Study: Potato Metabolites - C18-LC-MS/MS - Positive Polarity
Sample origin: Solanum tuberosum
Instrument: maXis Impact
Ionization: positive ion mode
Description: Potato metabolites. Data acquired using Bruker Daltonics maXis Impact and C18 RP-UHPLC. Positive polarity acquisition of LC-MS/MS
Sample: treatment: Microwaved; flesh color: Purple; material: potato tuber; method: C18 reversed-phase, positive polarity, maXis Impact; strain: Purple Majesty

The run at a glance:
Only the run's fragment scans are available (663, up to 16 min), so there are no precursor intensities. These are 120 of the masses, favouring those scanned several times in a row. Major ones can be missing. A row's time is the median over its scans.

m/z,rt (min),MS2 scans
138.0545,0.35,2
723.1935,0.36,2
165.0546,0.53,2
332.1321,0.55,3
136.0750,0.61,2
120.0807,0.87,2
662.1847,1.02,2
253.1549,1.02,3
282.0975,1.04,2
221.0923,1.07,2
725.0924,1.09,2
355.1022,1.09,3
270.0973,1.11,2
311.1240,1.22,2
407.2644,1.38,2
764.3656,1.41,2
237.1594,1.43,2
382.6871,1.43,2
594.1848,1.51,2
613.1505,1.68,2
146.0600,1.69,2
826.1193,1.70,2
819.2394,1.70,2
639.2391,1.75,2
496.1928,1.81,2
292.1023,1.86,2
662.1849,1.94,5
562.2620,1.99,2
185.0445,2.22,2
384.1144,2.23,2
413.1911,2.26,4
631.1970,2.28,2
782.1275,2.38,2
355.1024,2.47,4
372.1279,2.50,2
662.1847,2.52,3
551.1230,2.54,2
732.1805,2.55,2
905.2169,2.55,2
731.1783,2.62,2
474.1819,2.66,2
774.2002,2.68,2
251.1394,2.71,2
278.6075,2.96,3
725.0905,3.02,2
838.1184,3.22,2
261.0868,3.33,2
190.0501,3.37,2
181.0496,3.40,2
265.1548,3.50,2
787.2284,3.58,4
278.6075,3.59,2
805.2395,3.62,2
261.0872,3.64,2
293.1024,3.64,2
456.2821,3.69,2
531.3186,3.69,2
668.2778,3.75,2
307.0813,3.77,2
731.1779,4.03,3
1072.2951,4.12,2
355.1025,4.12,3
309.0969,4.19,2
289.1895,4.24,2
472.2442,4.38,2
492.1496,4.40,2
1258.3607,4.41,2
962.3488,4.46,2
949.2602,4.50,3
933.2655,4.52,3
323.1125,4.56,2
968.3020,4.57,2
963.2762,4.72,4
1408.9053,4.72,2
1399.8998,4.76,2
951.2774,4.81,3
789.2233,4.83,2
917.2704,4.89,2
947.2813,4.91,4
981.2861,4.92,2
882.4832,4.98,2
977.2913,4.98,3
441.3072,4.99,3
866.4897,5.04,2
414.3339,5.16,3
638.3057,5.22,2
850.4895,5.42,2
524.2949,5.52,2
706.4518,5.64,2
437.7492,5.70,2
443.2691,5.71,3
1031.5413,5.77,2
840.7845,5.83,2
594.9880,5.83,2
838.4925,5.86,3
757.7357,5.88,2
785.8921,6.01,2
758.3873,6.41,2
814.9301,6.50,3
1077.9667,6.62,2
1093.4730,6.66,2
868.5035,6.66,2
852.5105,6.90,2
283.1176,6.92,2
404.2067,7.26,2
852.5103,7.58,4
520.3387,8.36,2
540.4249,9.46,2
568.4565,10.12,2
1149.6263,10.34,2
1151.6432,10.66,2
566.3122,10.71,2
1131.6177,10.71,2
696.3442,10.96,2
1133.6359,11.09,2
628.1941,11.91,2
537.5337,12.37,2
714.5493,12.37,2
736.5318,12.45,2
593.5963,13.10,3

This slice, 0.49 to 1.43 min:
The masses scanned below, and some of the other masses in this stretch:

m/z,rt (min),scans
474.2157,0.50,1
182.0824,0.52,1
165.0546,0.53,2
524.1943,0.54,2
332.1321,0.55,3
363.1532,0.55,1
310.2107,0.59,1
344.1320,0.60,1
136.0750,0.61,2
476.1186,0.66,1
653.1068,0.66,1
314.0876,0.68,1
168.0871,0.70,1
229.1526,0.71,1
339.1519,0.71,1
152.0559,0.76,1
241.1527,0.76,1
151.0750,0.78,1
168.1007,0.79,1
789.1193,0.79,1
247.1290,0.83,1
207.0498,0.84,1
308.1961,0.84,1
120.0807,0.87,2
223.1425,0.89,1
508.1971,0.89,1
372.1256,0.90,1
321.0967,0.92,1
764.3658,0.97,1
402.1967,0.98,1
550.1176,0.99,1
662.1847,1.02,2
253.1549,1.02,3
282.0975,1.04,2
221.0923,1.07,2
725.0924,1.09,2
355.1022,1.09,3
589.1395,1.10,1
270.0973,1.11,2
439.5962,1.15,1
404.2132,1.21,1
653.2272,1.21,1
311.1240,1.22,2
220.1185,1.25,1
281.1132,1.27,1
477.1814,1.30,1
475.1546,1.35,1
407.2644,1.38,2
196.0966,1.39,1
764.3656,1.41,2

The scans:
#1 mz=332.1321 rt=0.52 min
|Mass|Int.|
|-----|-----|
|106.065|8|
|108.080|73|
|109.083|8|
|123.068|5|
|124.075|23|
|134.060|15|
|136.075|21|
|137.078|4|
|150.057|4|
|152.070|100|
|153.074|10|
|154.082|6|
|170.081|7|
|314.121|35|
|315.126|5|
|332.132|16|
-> Tentatively Pyridoxine + O-Hex, Cc1ncc(COC2OC(CO)C(O)C(O)C2O)c(CO)c1O or a related isomer (C14H21NO8, [M+H]+). Class: Pyridines and derivatives.
Peaks: 106.065 = C7H8N+; 108.080 = C7H10N+; 124.075 = C7H10NO+; 134.060 = C8H8NO+; 136.075 = C8H10NO+; 152.070 = C8H10NO2+; 170.081 = C8H12NO3+; 314.121 = C14H20NO7+ loss of H2O; 332.132 = C14H22NO8+ (precursor)
Structure candidates for C14H21NO8 [M+H]+, most likely first: Pyridoxine + O-Hex, Cc1ncc(COC2OC(CO)C(O)C(O)C2O)c(CO)c1O (0.24); Cc1ncc(COCC2OC(O)C(O)C(O)C2O)c(CO)c1O (0.06); Cc1ncc(COC2(CO)OC(CO)C(O)C2O)c(CO)c1O (0.04); other (0.66)

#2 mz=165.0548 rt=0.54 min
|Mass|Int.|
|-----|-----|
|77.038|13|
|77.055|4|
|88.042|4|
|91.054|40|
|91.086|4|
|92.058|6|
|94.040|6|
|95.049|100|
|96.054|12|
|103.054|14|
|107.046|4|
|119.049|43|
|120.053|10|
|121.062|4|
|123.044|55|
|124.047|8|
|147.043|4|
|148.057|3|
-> Composition C9H9O3+; not identified further.
Peaks: 77.038 = C6H5+ loss of C3H4O3; 91.054 = C7H7+ loss of C2H2O3; 95.049 = C6H7O+ loss of C3H2O2; 103.054 = C8H7+ loss of CH2O3; 119.049 = C8H7O+ loss of CH2O2; 123.044 = C7H7O2+ loss of C2H2O

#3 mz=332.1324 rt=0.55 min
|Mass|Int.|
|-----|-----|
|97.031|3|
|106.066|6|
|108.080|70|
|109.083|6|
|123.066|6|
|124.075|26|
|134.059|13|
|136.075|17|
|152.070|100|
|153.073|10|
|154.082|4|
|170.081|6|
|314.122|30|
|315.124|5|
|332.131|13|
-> Tentatively Pyridoxine + O-Hex, Cc1ncc(COC2OC(CO)C(O)C(O)C2O)c(CO)c1O or a related isomer (C14H21NO8, [M+H]+).
Peaks: 106.066 = C7H8N+; 108.080 = C7H10N+; 123.066 = C4H11O4+; 124.075 = C7H10NO+; 134.059 = C8H8NO+; 136.075 = C8H10NO+; 152.070 = C8H10NO2+; 170.081 = C8H12NO3+; 314.122 = C14H20NO7+ loss of H2O; 332.131 = C14H22NO8+ (precursor)
Structure candidates for C14H21NO8 [M+H]+, most likely first: Pyridoxine + O-Hex, Cc1ncc(COC2OC(CO)C(O)C(O)C2O)c(CO)c1O (0.24); Cc1ncc(COCC2OC(O)C(O)C(O)C2O)c(CO)c1O (0.06); Cc1ncc(COC2(CO)OC(CO)C(O)C2O)c(CO)c1O (0.04); other (0.66)

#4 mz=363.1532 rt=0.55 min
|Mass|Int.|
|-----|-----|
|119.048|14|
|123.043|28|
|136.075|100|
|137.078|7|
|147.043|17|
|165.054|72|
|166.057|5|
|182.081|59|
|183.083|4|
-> Composition C18H23N2O6+; not identified further.
Peaks: 119.048 = C8H7O+; 123.043 = C7H7O2+; 136.075 = C8H10NO+; 147.043 = C9H7O2+; 165.054 = C9H9O3+; 182.081 = C9H12NO3+

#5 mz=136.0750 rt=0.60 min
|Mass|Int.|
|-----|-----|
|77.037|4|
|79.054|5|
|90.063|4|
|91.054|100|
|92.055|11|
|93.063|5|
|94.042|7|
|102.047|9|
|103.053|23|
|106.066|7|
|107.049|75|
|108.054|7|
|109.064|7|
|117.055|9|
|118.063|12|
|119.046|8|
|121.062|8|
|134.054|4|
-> Composition C8H10NO+; not identified further.
Peaks: 77.037 = C6H5+ loss of C2H5NO; 79.054 = C6H7+ loss of C2H3NO; 91.054 = C7H7+ loss of CH3NO; 106.066 = C7H8N+ loss of CH2O; 107.049 = C7H7O+ loss of CH3N; 109.064 = C7H9O+ loss of HCN

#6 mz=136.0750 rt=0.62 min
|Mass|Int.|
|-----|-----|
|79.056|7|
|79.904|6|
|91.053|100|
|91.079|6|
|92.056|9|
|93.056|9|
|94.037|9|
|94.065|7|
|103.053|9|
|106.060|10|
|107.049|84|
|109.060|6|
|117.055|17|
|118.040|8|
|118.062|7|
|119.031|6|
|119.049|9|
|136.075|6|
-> Composition C8H10NO+; not identified further. A better scan would help confirm this.
Peaks: 91.053 = C7H7+ loss of CH3NO; 94.065 = C6H8N+ loss of C2H2O; 107.049 = C7H7O+ loss of CH3N; 119.049 = C8H7O+ loss of NH3; 136.075 = C8H10NO+ (precursor)

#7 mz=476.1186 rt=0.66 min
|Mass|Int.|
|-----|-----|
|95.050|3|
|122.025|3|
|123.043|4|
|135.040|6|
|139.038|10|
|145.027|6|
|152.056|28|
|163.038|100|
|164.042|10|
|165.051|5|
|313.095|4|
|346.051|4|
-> Ion C19H26NO11S+, likely [M+H]+ of C19H25NO11S; structure open. Class: Carboxylic acids and derivatives.
Peaks: 123.043 = C7H7O2+; 139.038 = C7H7O3+; 152.056 = C4H10NO5+; 163.038 = C9H7O3+

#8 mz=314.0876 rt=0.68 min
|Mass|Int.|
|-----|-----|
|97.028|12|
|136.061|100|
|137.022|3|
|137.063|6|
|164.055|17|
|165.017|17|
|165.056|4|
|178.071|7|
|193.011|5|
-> Ion formula probably C14H12N5O4+.

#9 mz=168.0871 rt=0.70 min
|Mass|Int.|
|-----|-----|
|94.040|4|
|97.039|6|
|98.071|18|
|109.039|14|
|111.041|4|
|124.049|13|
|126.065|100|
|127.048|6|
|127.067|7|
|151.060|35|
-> Ion C6H10N5O+, likely [M+H]+ of C6H9N5O; structure open.
Peaks: 94.040 = C4H4N3+ loss of C2H6N2O; 97.039 = C4H5N2O+ loss of C2H5N3; 98.071 = C4H8N3+ loss of C2H2N2O; 124.049 = C5H6N3O+ loss of CH4N2; 126.065 = C5H8N3O+ loss of CH2N2; 151.060 = C6H7N4O+ loss of NH3

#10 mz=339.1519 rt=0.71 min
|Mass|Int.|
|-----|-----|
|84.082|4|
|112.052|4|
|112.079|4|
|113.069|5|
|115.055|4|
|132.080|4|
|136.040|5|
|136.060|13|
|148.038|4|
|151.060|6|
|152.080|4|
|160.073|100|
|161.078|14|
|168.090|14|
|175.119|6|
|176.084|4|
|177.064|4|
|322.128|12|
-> Tentative formulas, best first: C14H24N2NaO6+, score 0.11.

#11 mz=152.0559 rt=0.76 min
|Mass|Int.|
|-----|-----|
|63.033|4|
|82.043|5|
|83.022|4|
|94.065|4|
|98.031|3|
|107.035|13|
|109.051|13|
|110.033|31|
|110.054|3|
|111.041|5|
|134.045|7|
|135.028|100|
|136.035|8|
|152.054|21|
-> Composition C5H6N5O+; not identified further. A better scan would help confirm this.

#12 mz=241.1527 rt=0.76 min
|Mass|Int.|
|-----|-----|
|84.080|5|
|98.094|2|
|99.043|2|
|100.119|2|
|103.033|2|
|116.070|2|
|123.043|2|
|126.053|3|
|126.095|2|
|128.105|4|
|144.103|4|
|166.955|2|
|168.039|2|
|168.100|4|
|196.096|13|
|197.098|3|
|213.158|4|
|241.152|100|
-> Ion formula probably C12H21N2O3+. A better scan would help confirm this.

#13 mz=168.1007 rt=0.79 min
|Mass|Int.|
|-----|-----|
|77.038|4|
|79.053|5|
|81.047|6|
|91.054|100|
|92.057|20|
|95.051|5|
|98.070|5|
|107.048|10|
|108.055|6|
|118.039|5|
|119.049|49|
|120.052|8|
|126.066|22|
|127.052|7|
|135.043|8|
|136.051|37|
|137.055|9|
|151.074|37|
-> Composition C9H14NO2+; not identified further.
Peaks: 79.053 = C6H7+ loss of C3H7NO2; 91.054 = C7H7+ loss of C2H7NO2; 107.048 = C7H7O+ loss of C2H7NO; 119.049 = C8H7O+; 151.074 = C9H11O2+ loss of NH3

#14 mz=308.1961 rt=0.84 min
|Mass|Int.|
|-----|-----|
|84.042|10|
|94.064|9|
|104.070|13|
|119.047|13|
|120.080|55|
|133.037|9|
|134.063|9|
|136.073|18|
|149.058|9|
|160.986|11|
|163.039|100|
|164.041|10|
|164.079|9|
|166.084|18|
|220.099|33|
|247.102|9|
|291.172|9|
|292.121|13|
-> Ion C16H26N3O3+, likely [M+H]+ of C16H25N3O3; structure open.
Peaks: 94.064 = C6H8N+; 104.070 = C4H10NO2+; 120.080 = C8H10N+; 136.073 = C3H10N3O3+; 163.039 = C9H7O3+; 291.172 = C16H23N2O3+ loss of NH3
Structure candidates for C16H25N3O3 [M+H]+, most likely first: N-caffeoylspermidine, NCCCCNCCCNC(=O)C=Cc1ccc(O)c(O)c1 (0.32); NCCCNCCCCNC(=O)C=Cc1ccc(O)c(O)c1 (in silico) (0.05); COC(=O)c1ccc(C(=O)NCCCNCCCCN)cc1 (in silico) (0.03); other (0.60)

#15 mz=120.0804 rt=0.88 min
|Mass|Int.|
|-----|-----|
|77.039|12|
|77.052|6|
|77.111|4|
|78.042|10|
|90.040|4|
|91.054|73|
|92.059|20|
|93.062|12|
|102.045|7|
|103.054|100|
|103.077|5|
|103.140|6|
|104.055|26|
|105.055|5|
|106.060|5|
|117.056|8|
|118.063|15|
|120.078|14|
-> Composition C8H10N+; not identified further. A better scan would help confirm this.
Peaks: 77.039 = C6H5+ loss of C2H5N; 91.054 = C7H7+ loss of CH3N; 103.054 = C8H7+ loss of NH3

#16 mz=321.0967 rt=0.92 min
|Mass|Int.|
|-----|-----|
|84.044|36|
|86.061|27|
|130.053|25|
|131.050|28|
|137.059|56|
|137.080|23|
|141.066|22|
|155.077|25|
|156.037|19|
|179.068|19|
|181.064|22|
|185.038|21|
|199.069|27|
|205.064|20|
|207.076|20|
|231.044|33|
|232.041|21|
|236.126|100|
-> Low-mass fragments fit 86.061 C4H8NO+, 84.044 C4H6NO+. Commonly read as 84.044 (glutamate or glutamine fragment), though other structures fit.

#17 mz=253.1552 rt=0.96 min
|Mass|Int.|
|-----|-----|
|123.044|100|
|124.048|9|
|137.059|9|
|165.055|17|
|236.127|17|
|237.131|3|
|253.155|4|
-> [M+H]+ of C13H20N2O3, probably N-(4-aminobutyl)-3-(3,4-dihydroxyphenyl)propanimidic acid, NCCCCNC(=O)CCc1ccc(O)c(O)c1. Class: Phenols.
Peaks: 123.044 = C7H7O2+ (*Cc1ccc(O)c(O)c1); 137.059 = C8H9O2+ (*CCc1ccc(O)c(O)c1); 165.055 = C9H9O3+ (*C(=O)CCc1ccc(O)c(O)c1); 236.127 = C13H18NO3+ loss of NH3; 253.155 = C13H21N2O3+ (precursor)
Structure candidates for C13H20N2O3 [M+H]+, most likely first: N-(4-aminobutyl)-3-(3,4-dihydroxyphenyl)propanimidic acid, NCCCCNC(=O)CCc1ccc(O)c(O)c1 (0.72); other (0.28)

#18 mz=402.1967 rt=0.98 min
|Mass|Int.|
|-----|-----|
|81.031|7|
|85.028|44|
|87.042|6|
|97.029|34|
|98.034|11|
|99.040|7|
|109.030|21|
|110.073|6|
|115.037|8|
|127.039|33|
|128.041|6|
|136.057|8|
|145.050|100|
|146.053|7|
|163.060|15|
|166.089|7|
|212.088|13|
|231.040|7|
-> Ion C15H32NO11+, likely [M+NH4]+ of C15H28O11; structure open. Class: Organooxygen compounds.
Peaks: 85.028 = C4H5O2+; 97.029 = C5H5O2+; 127.039 = C6H7O3+; 145.050 = C6H9O4+; 163.060 = C6H11O5+
Structure candidates for C15H28O11 [M+NH4]+, most likely first: CCCOC1OC(CO)C(OC2OC(CO)C(O)C(O)C2O)C(O)C1O (0.22); CCCOC1C(O)OC(CO)C(OC2OC(CO)C(O)C(O)C2O)C1O (0.08); CC(C)OCC1OC(CO)(OC2OC(CO)C(O)C(O)C2O)C(O)C1O (0.06); CC(C)OC1OC(CO)C(O)C(O)C1OC1OC(CO)C(O)C(O)C1O (0.04); other (0.60)

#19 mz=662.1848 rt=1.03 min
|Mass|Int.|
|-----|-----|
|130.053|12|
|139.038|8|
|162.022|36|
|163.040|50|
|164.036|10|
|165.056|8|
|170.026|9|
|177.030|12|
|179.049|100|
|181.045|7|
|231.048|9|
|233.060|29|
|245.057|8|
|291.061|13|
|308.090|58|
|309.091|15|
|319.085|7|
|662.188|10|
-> Ion C26H36N3O15S+, likely [M+H]+ of C26H35N3O15S; structure open.
Peaks: 162.022 = C5H8NO3S+; 163.040 = C9H7O3+; 170.026 = C7H8NO2S+; 177.030 = C8H5N2O3+; 181.045 = C4H9N2O6+; 245.057 = C12H9N2O4+; 291.061 = C13H11N2O6+; 662.188 = C26H36N3O15S+ (precursor)

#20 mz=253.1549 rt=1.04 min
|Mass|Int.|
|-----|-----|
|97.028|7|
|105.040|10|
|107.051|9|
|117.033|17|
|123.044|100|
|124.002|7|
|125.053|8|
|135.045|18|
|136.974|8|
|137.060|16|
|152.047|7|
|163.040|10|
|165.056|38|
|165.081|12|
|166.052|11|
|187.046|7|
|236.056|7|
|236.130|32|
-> Ion C13H21N2O3+, likely [M+H]+ of C13H20N2O3; structure open.
Peaks: 97.028 = C5H5O2+; 117.033 = C8H5O+; 123.044 = C7H7O2+; 135.045 = C8H7O2+; 137.060 = C8H9O2+
Structure candidates for C13H20N2O3 [M+H]+, most likely first: N-(4-aminobutyl)-3-(3,4-dihydroxyphenyl)propanimidic acid, NCCCCNC(=O)CCc1ccc(O)c(O)c1 (0.14); NCCCCNC(=O)CCc1cc(O)cc(O)c1 (in silico) (0.05); N-(4-aminobutyl)-3-(2,4-dihydroxyphenyl)propanamide, NCCCCNC(=O)CCc1ccc(O)cc1O (in silico) (0.03); other (0.78)

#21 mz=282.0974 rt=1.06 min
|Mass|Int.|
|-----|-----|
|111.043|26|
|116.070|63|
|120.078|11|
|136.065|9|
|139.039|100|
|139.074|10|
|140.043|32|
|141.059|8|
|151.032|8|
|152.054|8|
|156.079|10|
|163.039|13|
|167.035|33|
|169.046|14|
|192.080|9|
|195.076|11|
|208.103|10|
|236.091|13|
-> Ion formula probably C13H16NO6+.
Peaks: 111.043 = C6H7O2+; 116.070 = C5H10NO2+; 139.039 = C7H7O3+; 139.074 = C8H11O2+; 152.054 = C4H10NO5+; 163.039 = C9H7O3+; 236.091 = C12H14NO4+ loss of CH2O2

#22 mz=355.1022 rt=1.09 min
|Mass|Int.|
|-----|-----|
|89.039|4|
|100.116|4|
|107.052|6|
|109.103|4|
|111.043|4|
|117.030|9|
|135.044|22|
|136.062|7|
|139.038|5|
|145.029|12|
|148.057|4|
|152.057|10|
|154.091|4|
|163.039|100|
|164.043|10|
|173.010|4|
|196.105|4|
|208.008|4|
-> Ion C16H19O9+, likely [M+H]+ of C16H18O9; structure open. Class: Cinnamic acids and derivatives.
Peaks: 89.039 = C7H5+; 135.044 = C8H7O2+; 139.038 = C7H7O3+; 145.029 = C9H5O2+; 163.039 = C9H7O3+
Structure candidates for C16H18O9 [M+H]+, most likely first: Chlorogenic Acid, O=C(C=Cc1ccc(O)c(O)c1)OC1CC(O)(C(=O)O)CC(O)C1O (0.10); 3-O-caffeoyl-2-(2-propyl)-2-hydroxybutanedioic acid, CC(C)C(O)(C(=O)O)C(OC(=O)C=Cc1ccc(O)c(O)c1)C(=O)O (0.08); O=C(C=Cc1ccc(O)c(O)c1)OC1CC(O)CC(O)(C(=O)O)C1O (0.05); other (0.77)

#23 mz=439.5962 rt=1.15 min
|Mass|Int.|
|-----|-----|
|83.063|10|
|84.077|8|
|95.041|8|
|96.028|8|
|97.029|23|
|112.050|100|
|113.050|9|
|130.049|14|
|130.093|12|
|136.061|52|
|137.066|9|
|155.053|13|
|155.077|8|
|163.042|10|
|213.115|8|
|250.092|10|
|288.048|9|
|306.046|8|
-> Low-mass fragments fit 97.029 C5H5O2+.

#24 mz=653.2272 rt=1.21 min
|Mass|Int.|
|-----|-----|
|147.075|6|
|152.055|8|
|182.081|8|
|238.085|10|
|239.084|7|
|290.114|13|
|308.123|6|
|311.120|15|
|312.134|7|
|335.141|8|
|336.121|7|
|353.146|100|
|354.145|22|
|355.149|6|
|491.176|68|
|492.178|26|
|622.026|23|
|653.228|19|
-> Mass differences fit C6H10O5 to 491.176. Low-mass fragments fit 147.075 C5H11N2O3+.

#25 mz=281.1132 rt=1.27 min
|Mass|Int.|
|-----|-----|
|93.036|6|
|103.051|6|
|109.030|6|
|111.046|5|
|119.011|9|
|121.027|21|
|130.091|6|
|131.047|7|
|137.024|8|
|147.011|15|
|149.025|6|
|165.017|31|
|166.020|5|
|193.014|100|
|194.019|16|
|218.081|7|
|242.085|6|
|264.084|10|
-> Ion C13H17N2O5+, likely [M+H]+ of C13H16N2O5; structure open.
Peaks: 103.051 = C3H7N2O2+; 109.030 = C6H5O2+; 137.024 = C7H5O3+; 165.017 = C8H5O4+; 193.014 = C9H5O5+ loss of C4H12N2; 218.081 = C12H12NO3+ loss of CH5NO2; 264.084 = C13H14NO5+ loss of NH3

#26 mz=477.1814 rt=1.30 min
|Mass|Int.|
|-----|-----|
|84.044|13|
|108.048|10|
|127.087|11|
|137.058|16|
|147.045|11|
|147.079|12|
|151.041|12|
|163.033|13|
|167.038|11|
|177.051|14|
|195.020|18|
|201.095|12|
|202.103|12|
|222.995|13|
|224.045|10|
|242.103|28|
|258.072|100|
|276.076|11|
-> Low-mass fragments fit 127.087 C6H11N2O+, 84.044 C4H6NO+.

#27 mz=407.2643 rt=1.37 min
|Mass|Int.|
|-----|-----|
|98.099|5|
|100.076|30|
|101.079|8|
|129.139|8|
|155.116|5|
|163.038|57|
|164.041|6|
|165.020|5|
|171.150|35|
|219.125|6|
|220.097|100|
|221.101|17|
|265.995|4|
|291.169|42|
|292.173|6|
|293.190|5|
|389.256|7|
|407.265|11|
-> Ion C21H35N4O4+, likely [M+H]+ of C21H34N4O4; structure open.
Peaks: 100.076 = C5H10NO+; 129.139 = C7H17N2+; 163.038 = C9H7O3+; 171.150 = C9H19N2O+; 219.125 = C11H15N4O+; 220.097 = C12H14NO3+; 291.169 = C16H23N2O3+; 389.256 = C21H33N4O3+ loss of H2O; 407.265 = C21H35N4O4+ (precursor)

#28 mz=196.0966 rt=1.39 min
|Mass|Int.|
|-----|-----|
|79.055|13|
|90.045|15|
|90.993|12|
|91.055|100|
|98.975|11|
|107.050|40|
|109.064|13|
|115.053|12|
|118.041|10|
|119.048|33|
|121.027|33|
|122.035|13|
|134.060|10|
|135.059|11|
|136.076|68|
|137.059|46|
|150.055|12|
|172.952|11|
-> Ion C10H14NO3+, likely [M+H]+ of C10H13NO3; structure open.
Peaks: 79.055 = C6H7+; 91.055 = C7H7+; 107.050 = C7H7O+ loss of C3H7NO2; 109.064 = C7H9O+ loss of C3H5NO2; 115.053 = C9H7+; 119.048 = C8H7O+ loss of C2H7NO2; 121.027 = C7H5O2+ loss of C3H9NO; 134.060 = C8H8NO+ loss of C2H6O2; 136.076 = C8H10NO+ loss of C2H4O2; 137.059 = C8H9O2+ loss of C2H5NO; 150.055 = C8H8NO2+ loss of C2H6O
Structure candidates for C10H13NO3 [M+H]+, most likely first: Tyrosine methyl ester, COC(=O)C(N)Cc1ccc(O)cc1 (0.48); other (0.52)

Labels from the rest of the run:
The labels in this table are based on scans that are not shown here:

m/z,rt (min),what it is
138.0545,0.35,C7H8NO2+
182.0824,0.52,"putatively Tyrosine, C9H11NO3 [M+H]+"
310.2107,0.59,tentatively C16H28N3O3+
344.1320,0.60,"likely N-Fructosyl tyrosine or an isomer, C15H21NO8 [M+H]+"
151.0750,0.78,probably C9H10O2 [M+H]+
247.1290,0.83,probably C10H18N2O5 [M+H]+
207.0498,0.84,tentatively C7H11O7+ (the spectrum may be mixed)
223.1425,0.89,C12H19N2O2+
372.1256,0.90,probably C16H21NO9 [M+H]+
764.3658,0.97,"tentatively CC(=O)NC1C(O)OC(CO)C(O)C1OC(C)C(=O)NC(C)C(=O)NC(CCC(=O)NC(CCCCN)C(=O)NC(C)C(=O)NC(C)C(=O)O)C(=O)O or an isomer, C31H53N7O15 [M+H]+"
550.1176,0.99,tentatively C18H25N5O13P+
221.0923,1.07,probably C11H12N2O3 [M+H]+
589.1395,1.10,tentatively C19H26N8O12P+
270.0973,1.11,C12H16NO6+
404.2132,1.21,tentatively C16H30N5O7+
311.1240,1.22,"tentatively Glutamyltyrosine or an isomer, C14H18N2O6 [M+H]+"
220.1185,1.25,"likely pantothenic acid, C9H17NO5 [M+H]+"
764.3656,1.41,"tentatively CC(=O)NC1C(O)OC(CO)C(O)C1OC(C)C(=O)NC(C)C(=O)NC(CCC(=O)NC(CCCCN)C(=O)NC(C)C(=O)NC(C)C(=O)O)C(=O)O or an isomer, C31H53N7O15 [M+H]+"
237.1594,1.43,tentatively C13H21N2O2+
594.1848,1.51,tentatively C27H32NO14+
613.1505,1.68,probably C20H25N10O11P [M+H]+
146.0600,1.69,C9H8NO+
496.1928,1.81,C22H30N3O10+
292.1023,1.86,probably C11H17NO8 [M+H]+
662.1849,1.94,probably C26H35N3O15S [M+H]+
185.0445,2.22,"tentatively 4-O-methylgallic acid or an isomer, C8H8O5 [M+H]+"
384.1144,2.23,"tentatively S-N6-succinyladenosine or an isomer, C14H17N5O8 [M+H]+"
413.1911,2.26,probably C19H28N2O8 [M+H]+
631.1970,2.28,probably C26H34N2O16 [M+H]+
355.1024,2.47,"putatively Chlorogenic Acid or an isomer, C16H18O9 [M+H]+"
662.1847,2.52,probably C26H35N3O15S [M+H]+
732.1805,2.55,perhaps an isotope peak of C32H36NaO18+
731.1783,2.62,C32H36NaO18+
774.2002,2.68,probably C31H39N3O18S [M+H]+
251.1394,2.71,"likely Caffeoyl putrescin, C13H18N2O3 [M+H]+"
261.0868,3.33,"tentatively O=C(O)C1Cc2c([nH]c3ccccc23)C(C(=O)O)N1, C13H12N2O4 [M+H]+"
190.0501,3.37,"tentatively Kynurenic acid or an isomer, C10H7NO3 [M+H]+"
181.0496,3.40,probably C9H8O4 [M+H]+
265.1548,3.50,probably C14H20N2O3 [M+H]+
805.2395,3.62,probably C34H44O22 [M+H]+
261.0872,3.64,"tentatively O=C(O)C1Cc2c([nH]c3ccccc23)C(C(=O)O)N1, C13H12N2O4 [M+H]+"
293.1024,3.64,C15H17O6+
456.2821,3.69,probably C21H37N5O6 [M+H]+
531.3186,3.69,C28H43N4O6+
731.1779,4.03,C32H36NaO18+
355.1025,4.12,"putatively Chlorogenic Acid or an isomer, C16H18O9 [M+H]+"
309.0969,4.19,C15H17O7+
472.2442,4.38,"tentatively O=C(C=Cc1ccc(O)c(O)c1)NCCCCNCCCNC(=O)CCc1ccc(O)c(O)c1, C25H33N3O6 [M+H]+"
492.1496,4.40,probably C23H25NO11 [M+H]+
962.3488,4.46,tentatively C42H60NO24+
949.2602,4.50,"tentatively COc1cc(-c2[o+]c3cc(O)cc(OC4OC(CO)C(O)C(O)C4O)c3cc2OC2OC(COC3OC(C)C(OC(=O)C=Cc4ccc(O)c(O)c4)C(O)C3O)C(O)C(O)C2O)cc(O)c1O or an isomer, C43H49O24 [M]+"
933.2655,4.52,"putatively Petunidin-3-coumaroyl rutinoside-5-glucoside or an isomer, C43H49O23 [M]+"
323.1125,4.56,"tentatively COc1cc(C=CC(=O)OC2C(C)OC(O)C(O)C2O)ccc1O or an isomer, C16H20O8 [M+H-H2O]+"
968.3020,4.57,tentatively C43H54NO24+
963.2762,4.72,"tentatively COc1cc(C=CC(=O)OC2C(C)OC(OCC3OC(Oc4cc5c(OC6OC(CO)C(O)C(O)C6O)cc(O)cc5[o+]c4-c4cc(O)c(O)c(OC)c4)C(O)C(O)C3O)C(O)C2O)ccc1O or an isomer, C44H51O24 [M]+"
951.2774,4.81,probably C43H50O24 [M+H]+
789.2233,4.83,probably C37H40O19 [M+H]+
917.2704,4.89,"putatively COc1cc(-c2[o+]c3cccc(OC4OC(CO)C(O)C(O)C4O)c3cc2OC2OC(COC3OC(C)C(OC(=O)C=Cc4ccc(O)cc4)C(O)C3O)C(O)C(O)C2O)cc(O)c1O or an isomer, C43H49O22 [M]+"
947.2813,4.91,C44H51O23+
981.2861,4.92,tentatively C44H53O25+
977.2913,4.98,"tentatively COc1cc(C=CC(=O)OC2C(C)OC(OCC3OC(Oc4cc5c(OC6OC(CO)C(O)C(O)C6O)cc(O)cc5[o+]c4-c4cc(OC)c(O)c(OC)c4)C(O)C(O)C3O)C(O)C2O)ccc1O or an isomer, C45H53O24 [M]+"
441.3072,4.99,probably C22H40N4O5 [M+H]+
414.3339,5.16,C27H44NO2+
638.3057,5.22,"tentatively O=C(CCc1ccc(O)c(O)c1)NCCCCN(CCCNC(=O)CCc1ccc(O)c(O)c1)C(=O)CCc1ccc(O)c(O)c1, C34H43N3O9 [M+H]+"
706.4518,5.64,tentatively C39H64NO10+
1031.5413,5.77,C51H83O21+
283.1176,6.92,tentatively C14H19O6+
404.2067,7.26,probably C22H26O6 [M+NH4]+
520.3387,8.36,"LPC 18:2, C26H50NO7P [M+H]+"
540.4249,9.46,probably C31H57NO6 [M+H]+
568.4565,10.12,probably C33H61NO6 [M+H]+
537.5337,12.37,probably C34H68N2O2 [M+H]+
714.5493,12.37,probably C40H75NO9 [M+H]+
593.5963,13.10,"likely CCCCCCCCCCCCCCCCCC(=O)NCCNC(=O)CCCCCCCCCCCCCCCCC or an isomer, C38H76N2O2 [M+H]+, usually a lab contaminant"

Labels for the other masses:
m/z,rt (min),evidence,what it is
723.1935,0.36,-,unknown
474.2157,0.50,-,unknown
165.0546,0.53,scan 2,C9H9O3+
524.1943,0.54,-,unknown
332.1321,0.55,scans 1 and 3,"tentatively Pyridoxine + O-Hex or an isomer, C14H21NO8 [M+H]+"
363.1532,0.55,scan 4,C18H23N2O6+
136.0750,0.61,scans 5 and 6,C8H10NO+
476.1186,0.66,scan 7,probably C19H25NO11S [M+H]+
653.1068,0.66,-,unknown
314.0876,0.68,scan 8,tentatively C14H12N5O4+
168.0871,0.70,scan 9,probably C6H9N5O [M+H]+
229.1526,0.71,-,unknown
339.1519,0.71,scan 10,unknown
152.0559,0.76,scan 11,probably C5H6N5O+
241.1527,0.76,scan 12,tentatively C12H21N2O3+
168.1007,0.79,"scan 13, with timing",probably [M+NH4]+ of the molecule that gives 151.0750 (C9H10O2)
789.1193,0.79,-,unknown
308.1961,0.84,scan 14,probably C16H25N3O3 [M+H]+
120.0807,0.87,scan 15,probably C8H10N+
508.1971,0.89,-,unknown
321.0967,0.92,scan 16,unknown
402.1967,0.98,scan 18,probably C15H28O11 [M+NH4]+
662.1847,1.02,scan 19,probably C26H35N3O15S [M+H]+
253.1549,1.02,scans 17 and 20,"likely N-(4-aminobutyl)-3-(3,4-dihydroxyphenyl)propanimidic acid, C13H20N2O3 [M+H]+"
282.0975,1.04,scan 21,tentatively C13H16NO6+
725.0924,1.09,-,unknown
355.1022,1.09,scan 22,probably C16H18O9 [M+H]+
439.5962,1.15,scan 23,unknown
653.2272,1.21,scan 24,unknown
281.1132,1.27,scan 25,probably C13H16N2O5 [M+H]+
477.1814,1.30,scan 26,unknown
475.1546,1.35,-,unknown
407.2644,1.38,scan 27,probably C21H34N4O4 [M+H]+
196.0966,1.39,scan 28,probably C10H13NO3 [M+H]+
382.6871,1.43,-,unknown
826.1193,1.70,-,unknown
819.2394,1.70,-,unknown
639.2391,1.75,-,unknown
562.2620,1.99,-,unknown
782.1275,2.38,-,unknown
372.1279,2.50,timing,probably [M+NH4]+ of the molecule that gives 355.1024 (putatively Chlorogenic Acid or an isomer)
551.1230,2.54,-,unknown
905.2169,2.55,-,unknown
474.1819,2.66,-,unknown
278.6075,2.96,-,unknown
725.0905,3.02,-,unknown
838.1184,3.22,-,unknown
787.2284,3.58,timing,probably [M+H-H2O]+ of the molecule that gives 805.2395 (C34H44O22)
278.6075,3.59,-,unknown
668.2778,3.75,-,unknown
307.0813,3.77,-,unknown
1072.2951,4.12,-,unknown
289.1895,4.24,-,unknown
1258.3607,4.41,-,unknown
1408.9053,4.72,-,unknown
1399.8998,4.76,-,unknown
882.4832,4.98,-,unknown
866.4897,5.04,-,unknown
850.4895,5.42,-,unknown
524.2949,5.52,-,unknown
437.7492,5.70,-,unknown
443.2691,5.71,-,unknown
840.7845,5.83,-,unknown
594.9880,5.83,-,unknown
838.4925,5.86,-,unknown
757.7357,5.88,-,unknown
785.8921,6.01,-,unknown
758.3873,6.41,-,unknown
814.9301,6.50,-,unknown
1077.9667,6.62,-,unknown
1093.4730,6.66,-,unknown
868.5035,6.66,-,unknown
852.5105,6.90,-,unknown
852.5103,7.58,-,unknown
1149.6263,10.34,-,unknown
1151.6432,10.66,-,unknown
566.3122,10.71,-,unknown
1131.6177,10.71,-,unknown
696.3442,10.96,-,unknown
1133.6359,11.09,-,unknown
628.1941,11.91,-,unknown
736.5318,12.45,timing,probably [M+Na]+ of the molecule that gives 714.5493 (C40H75NO9)

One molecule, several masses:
- At 0.78 min, 2 masses probably come from one molecule, C9H10O2: 151.0750 [M+H]+ and 168.1007 [M+NH4]+.
- At 2.47 min, 2 masses probably come from one molecule, putatively Chlorogenic Acid or an isomer (C16H18O9): 355.1024 [M+H]+ and 372.1279 [M+NH4]+.
- At 3.62 min, 2 masses probably come from one molecule, C34H44O22: 805.2395 [M+H]+ and 787.2284 [M+H-H2O]+.
- At 12.37 min, 2 masses probably come from one molecule, C40H75NO9: 714.5493 [M+H]+ and 736.5318 [M+Na]+.